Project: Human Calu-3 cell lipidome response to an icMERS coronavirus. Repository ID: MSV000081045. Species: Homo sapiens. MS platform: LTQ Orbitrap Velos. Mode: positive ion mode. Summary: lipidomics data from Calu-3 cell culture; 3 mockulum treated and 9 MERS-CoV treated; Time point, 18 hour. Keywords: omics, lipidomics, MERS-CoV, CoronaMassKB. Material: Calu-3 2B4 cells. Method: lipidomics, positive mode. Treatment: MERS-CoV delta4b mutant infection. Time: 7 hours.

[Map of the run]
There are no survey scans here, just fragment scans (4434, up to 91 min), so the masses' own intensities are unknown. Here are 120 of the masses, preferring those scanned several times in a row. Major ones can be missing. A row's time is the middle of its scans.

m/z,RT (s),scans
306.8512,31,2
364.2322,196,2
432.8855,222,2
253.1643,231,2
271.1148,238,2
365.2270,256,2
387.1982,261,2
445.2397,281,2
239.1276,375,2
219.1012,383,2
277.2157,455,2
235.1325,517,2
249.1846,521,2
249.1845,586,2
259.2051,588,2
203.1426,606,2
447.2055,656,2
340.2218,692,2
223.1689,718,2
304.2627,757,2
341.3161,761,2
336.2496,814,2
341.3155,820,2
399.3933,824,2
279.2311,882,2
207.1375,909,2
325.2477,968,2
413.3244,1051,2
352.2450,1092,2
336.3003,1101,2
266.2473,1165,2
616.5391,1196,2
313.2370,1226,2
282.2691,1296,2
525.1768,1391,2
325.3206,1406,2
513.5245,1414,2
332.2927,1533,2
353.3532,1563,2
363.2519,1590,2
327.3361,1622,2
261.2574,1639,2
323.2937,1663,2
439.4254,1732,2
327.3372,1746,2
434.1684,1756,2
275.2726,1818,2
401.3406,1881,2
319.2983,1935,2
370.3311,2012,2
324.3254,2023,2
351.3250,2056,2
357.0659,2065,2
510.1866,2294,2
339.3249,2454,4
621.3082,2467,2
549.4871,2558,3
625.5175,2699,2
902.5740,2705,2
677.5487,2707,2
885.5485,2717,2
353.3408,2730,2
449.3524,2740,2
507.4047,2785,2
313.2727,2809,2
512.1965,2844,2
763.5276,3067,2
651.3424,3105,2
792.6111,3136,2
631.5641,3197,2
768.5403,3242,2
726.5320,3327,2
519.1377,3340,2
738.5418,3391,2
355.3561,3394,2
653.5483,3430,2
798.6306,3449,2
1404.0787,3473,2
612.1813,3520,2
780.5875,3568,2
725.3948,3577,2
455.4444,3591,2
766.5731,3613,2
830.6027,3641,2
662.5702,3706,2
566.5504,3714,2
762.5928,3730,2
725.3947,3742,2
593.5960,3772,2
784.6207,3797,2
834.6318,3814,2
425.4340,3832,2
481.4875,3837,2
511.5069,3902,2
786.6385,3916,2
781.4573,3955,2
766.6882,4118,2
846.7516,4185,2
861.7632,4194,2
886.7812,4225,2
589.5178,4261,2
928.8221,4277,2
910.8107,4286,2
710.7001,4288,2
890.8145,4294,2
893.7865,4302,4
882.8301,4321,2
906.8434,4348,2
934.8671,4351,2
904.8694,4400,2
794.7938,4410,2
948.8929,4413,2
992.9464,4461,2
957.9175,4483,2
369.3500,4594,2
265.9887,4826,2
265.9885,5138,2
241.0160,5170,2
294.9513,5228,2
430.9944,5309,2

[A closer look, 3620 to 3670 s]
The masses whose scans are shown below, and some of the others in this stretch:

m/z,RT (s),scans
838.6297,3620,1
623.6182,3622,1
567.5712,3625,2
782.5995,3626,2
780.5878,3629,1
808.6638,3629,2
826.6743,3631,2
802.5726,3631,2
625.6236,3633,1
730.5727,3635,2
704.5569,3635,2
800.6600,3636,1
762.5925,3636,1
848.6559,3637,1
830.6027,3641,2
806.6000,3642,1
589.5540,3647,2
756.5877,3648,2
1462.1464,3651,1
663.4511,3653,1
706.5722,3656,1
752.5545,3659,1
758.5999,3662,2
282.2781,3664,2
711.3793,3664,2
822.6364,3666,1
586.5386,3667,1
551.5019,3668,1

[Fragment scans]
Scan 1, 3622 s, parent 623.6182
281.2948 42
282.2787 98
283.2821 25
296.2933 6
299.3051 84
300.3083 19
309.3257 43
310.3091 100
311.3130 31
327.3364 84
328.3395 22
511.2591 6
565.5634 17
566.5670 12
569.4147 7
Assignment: Best ion formula, uncertain: C38H79N4O2+. This scan alone may not settle the call. (p = 0.71).
Possible structures for C38H78N4O2 [M+H]+ (probability): 0.27 CCCCCCCCCCCCCCCC(=O)NCCNCCNCCNC(=O)CCCCCCCCCCCCCCC | 0.73 not listed
Assigned peaks: 281.2948 = C18H37N2+ | 282.2787 = C18H36NO+ | 299.3051 = C18H39N2O+ | 309.3257 = C20H41N2+ | 310.3091 = C20H40NO+ | 327.3364 = C20H43N2O+

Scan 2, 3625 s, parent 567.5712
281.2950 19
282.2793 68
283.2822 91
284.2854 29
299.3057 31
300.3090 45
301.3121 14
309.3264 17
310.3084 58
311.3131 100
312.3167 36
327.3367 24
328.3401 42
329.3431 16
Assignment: Composition C36H73N2O2+; not identified further. What was isolated is the M+2 isotope of that ion.

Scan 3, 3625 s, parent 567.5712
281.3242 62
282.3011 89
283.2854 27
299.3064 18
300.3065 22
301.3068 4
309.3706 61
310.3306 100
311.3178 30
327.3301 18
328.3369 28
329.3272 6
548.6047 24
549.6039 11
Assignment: Best ion formula, uncertain: C36H73N2O2+. What was isolated is the M+2 isotope of that ion.

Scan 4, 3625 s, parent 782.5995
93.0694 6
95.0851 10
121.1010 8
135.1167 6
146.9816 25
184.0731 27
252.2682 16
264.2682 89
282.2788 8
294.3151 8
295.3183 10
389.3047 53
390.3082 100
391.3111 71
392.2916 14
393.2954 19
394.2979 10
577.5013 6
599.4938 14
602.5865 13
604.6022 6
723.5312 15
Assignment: Low-mass fragments fit 135.1167 C10H15+, 121.1010 C9H13+, 95.0851 C7H11+, 93.0694 C7H9+.

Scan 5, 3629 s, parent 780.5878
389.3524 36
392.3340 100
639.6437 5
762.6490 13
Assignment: Composition C45H83NO7P+; not identified further. This scan alone may not settle the call.

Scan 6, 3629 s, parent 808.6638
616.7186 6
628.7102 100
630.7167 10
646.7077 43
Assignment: Best ion formula, uncertain: C48H90NO8+. Much of the strong signal is not assigned to this ion.

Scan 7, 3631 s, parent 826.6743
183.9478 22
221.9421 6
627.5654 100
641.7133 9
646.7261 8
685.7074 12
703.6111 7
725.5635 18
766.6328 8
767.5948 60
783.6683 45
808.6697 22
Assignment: Best ion formula, uncertain: C48H92NO9+.

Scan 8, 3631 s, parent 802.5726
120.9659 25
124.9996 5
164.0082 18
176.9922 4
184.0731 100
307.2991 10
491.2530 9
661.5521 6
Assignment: Best ion formula, uncertain: C45H82NNaO7P+. (p = 0.88). Likely class: Glycerophospholipids.
Assigned peaks: 164.0082 = C2H8NNaO4P+ | 176.9922 = C3H7NaO5P+ | 307.2991 = C21H39O+ | 491.2530 = C25H41NaO6P+ | 661.5521 = C43H74NaO3+

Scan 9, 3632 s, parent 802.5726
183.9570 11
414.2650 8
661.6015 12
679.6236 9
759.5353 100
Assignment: Best ion formula, uncertain: C45H82NNaO7P+. This scan alone may not settle the call.

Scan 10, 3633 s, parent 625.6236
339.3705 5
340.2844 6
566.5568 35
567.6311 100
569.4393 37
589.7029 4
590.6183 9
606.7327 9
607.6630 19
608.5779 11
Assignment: Reads as inorganic or metal-containing ion. This scan alone may not settle the call. (p = 0.77)

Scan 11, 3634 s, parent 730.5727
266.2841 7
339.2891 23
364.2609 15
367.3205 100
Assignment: Composition C41H81NO7P+; not identified further. (p = 0.99).
Assigned peaks: 266.2841 = C18H36N+ | 339.2891 = C21H39O3+ | 364.2609 = C18H39NO4P+ | 367.3205 = C23H43O3+

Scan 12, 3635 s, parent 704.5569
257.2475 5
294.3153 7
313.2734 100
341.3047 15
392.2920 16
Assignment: C39H78NO7P, seen as [M+H]+: PE O-34:1. (ether phosphatidylethanolamine).
Assigned peaks: 257.2475 = C16H33O2+ | 294.3153 = C20H40N+ | 313.2734 = C19H37O3+ | 341.3047 = C21H41O3+ | 392.2920 = C20H43NO4P+

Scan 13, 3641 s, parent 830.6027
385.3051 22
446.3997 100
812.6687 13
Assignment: Best ion formula, uncertain: C49H85NO7P+. (p = 0.84). Likely class: Glycerophospholipids. This scan alone may not settle the call.
Assigned peaks: 446.3997 = C29H52NO2+

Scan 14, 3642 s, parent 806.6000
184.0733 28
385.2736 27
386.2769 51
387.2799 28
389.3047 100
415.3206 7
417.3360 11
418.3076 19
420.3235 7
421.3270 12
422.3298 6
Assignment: Best ion formula, uncertain: C47H85NO7P+. (p = 0.80).
Assigned peaks: 184.0733 = C5H15NO4P+ | 385.2736 = C25H37O3+ | 389.3047 = C25H41O3+ | 415.3206 = C27H43O3+ | 417.3360 = C27H45O3+ | 418.3076 = C22H45NO4P+ | 420.3235 = C22H47NO4P+

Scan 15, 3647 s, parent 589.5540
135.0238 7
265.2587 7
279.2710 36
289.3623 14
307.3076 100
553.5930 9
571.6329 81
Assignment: Composition C39H73O3+; not identified further. This scan alone may not settle the call. Much of the strong signal is not assigned to this ion.

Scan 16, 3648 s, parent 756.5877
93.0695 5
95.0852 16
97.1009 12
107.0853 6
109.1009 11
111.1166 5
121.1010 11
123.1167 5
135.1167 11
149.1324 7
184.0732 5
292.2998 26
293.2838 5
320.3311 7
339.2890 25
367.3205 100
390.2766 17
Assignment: Composition C43H83NO7P+; not identified further. (p = 0.99). Likely class: Glycerophospholipids.
Assigned peaks: 93.0695 = C7H9+ | 95.0852 = C7H11+ | 97.1009 = C7H13+ | 107.0853 = C8H11+ | 109.1009 = C8H13+ | 111.1166 = C8H15+ | 121.1010 = C9H13+ | 123.1167 = C9H15+ | 135.1167 = C10H15+ | 149.1324 = C11H17+ | 184.0732 = C5H15NO4P+ | 292.2998 = C20H38N+ | 293.2838 = C20H37O+ | 320.3311 = C22H42N+ | 339.2890 = C21H39O3+ | 367.3205 = C23H43O3+ | 390.2766 = C20H41NO4P+

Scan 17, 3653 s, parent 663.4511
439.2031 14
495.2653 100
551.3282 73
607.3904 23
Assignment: Likely Tris(2,4-di-tert-butylphenyl)phosphate, CC(C)(C)c1ccc(OP(=O)(Oc2ccc(C(C)(C)C)cc2C(C)(C)C)Oc2ccc(C(C)(C)C)cc2C(C)(C)C)c(C(C)(C)C)c1 or a close isomer (C42H63O4P, [M+H]+). (p = 0.75). Likely class: Organic phosphoric acids and derivatives.
Possible structures for C42H63O4P [M+H]+ (probability): 0.40 Tris(2,4-di-tert-butylphenyl)phosphate, CC(C)(C)c1ccc(OP(=O)(Oc2ccc(C(C)(C)C)cc2C(C)(C)C)Oc2ccc(C(C)(C)C)cc2C(C)(C)C)c(C(C)(C)C)c1 | 0.04 tris(3,5-ditert-butylphenyl) phosphate, CC(C)(C)c1cc(OP(=O)(Oc2cc(C(C)(C)C)cc(C(C)(C)C)c2)Oc2cc(C(C)(C)C)cc(C(C)(C)C)c2)cc(C(C)(C)C)c1 | 0.56 not listed
Assigned peaks: 439.2031 = C26H32O4P+ | 495.2653 = C30H40O4P+ | 551.3282 = C34H48O4P+ | 607.3904 = C38H56O4P+ loss of C4H8

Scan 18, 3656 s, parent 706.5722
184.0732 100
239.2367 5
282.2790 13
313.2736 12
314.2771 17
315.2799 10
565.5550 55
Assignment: Composition C39H81NO7P+; not identified further. (p = 1.00). Likely class: Glycerophospholipids.
Assigned peaks: 184.0732 = C5H15NO4P+ | 239.2367 = C16H31O+ | 282.2790 = C18H36NO+ | 313.2736 = C19H37O3+ | 565.5550 = C37H73O3+

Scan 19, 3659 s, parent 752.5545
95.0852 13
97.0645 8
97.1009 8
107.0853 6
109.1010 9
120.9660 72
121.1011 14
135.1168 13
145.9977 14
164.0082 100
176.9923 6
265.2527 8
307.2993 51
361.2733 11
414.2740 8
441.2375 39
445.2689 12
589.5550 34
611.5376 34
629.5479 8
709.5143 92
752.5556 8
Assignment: Probably PE O-36:2, C41H80NO7P, as [M+Na]+. Another ion of the same compound would help confirm this. (p = 0.86).
Assigned peaks: 95.0852 = C7H11+ | 97.0645 = C6H9O+ | 97.1009 = C7H13+ | 107.0853 = C8H11+ | 109.1010 = C8H13+ | 121.1011 = C9H13+ | 135.1168 = C10H15+ | 145.9977 = C2H6NNaO3P+ | 164.0082 = C2H8NNaO4P+ | 176.9923 = C3H7NaO5P+ | 265.2527 = C18H33O+ | 307.2993 = C21H39O+ | 361.2733 = C23H37O3+ | 414.2740 = C20H42NNaO4P+ | 441.2375 = C21H39NaO6P+ | 589.5550 = C39H73O3+ | 611.5376 = C39H72NaO3+ | 629.5479 = C39H74NaO4+ | 709.5143 = C39H75NaO7P+ loss of C2H5N | 752.5556 = precursor

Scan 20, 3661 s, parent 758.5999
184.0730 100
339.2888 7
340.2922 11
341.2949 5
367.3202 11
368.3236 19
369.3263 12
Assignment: Best ion formula, uncertain: C43H85NO7P+. This scan alone may not settle the call. (p = 0.75).
Assigned peaks: 184.0730 = C5H15NO4P+ | 339.2888 = C21H39O3+ | 367.3202 = C23H43O3+

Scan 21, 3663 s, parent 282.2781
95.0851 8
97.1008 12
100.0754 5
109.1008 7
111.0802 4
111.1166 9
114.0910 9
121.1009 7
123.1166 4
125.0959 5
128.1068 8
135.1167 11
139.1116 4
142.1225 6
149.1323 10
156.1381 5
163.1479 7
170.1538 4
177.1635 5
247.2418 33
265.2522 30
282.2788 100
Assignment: Tentatively the lipid FA 18:1 amide (C18H35NO, [M+H]+). (p = 0.61).
Assigned peaks: 95.0851 = C7H11+ | 97.1008 = C7H13+ | 100.0754 = C5H10NO+ | 109.1008 = C8H13+ | 111.0802 = C7H11O+ | 111.1166 = C8H15+ | 114.0910 = C6H12NO+ | 121.1009 = C9H13+ | 123.1166 = C9H15+ | 125.0959 = C8H13O+ | 128.1068 = C7H14NO+ | 135.1167 = C10H15+ | 139.1116 = C9H15O+ | 142.1225 = C8H16NO+ | 149.1323 = C11H17+ | 156.1381 = C9H18NO+ | 170.1538 = C10H20NO+ | 247.2418 = C18H31+ loss of H2O + NH3 | 265.2522 = C18H33O+ loss of NH3 | 282.2788 = precursor

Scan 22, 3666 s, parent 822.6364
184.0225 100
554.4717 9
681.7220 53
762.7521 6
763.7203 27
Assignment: Best ion formula, uncertain: C48H89NO7P+. This scan alone may not settle the call.

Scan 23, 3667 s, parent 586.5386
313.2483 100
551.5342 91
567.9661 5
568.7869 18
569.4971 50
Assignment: Best ion formula, uncertain: C35H72NO5+. This scan alone may not settle the call. Much of the strong signal is not assigned to this ion.

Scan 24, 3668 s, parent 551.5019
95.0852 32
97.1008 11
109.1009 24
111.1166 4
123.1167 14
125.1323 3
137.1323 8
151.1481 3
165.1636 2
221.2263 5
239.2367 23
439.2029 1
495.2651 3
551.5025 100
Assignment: Composition C35H67O4+; not identified further. (p = 1.00). Likely class: Glycerolipids.
Assigned peaks: 95.0852 = C7H11+ | 97.1008 = C7H13+ | 109.1009 = C8H13+ | 111.1166 = C8H15+ | 123.1167 = C9H15+ | 125.1323 = C9H17+ | 137.1323 = C10H17+ | 151.1481 = C11H19+ | 165.1636 = C12H21+ | 221.2263 = C16H29+ | 239.2367 = C16H31O+ | 551.5025 = precursor

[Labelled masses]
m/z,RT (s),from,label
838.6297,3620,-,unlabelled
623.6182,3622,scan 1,tentatively C38H79N4O2+
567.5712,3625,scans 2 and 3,perhaps an isotope peak of C36H73N2O2+
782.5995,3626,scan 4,unlabelled
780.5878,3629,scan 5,probably C45H83NO7P+
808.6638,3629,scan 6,tentatively C48H90NO8+ (the spectrum may be mixed)
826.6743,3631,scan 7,tentatively C48H92NO9+
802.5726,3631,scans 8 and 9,tentatively C45H82NNaO7P+
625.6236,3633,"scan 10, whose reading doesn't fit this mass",unlabelled
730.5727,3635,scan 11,C41H81NO7P+
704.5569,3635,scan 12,"putatively PE O-34:1, C39H78NO7P [M+H]+"
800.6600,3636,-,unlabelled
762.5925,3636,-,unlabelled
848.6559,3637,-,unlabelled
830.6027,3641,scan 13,tentatively C49H85NO7P+
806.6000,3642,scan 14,tentatively C47H85NO7P+
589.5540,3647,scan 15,probably C39H73O3+ (the spectrum may be mixed)
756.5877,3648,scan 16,C43H83NO7P+
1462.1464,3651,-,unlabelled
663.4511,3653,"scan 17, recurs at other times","likely Tris(2,4-di-tert-butylphenyl)phosphate or an isomer, C42H63O4P [M+H]+, usually a lab contaminant (perhaps background, or a peak's tail)"
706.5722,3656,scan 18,C39H81NO7P+
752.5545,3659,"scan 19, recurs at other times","likely PE O-36:2, C41H80NO7P [M+Na]+ (perhaps background, or a peak's tail)"
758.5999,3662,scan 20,tentatively C43H85NO7P+
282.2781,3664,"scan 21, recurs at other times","tentatively FA 18:1 amide, C18H35NO [M+H]+, usually a lab contaminant (perhaps background, or a peak's tail)"
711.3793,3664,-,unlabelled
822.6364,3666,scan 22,tentatively C48H89NO7P+
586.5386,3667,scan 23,tentatively C35H72NO5+ (the spectrum may be mixed)
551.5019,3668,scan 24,C35H67O4+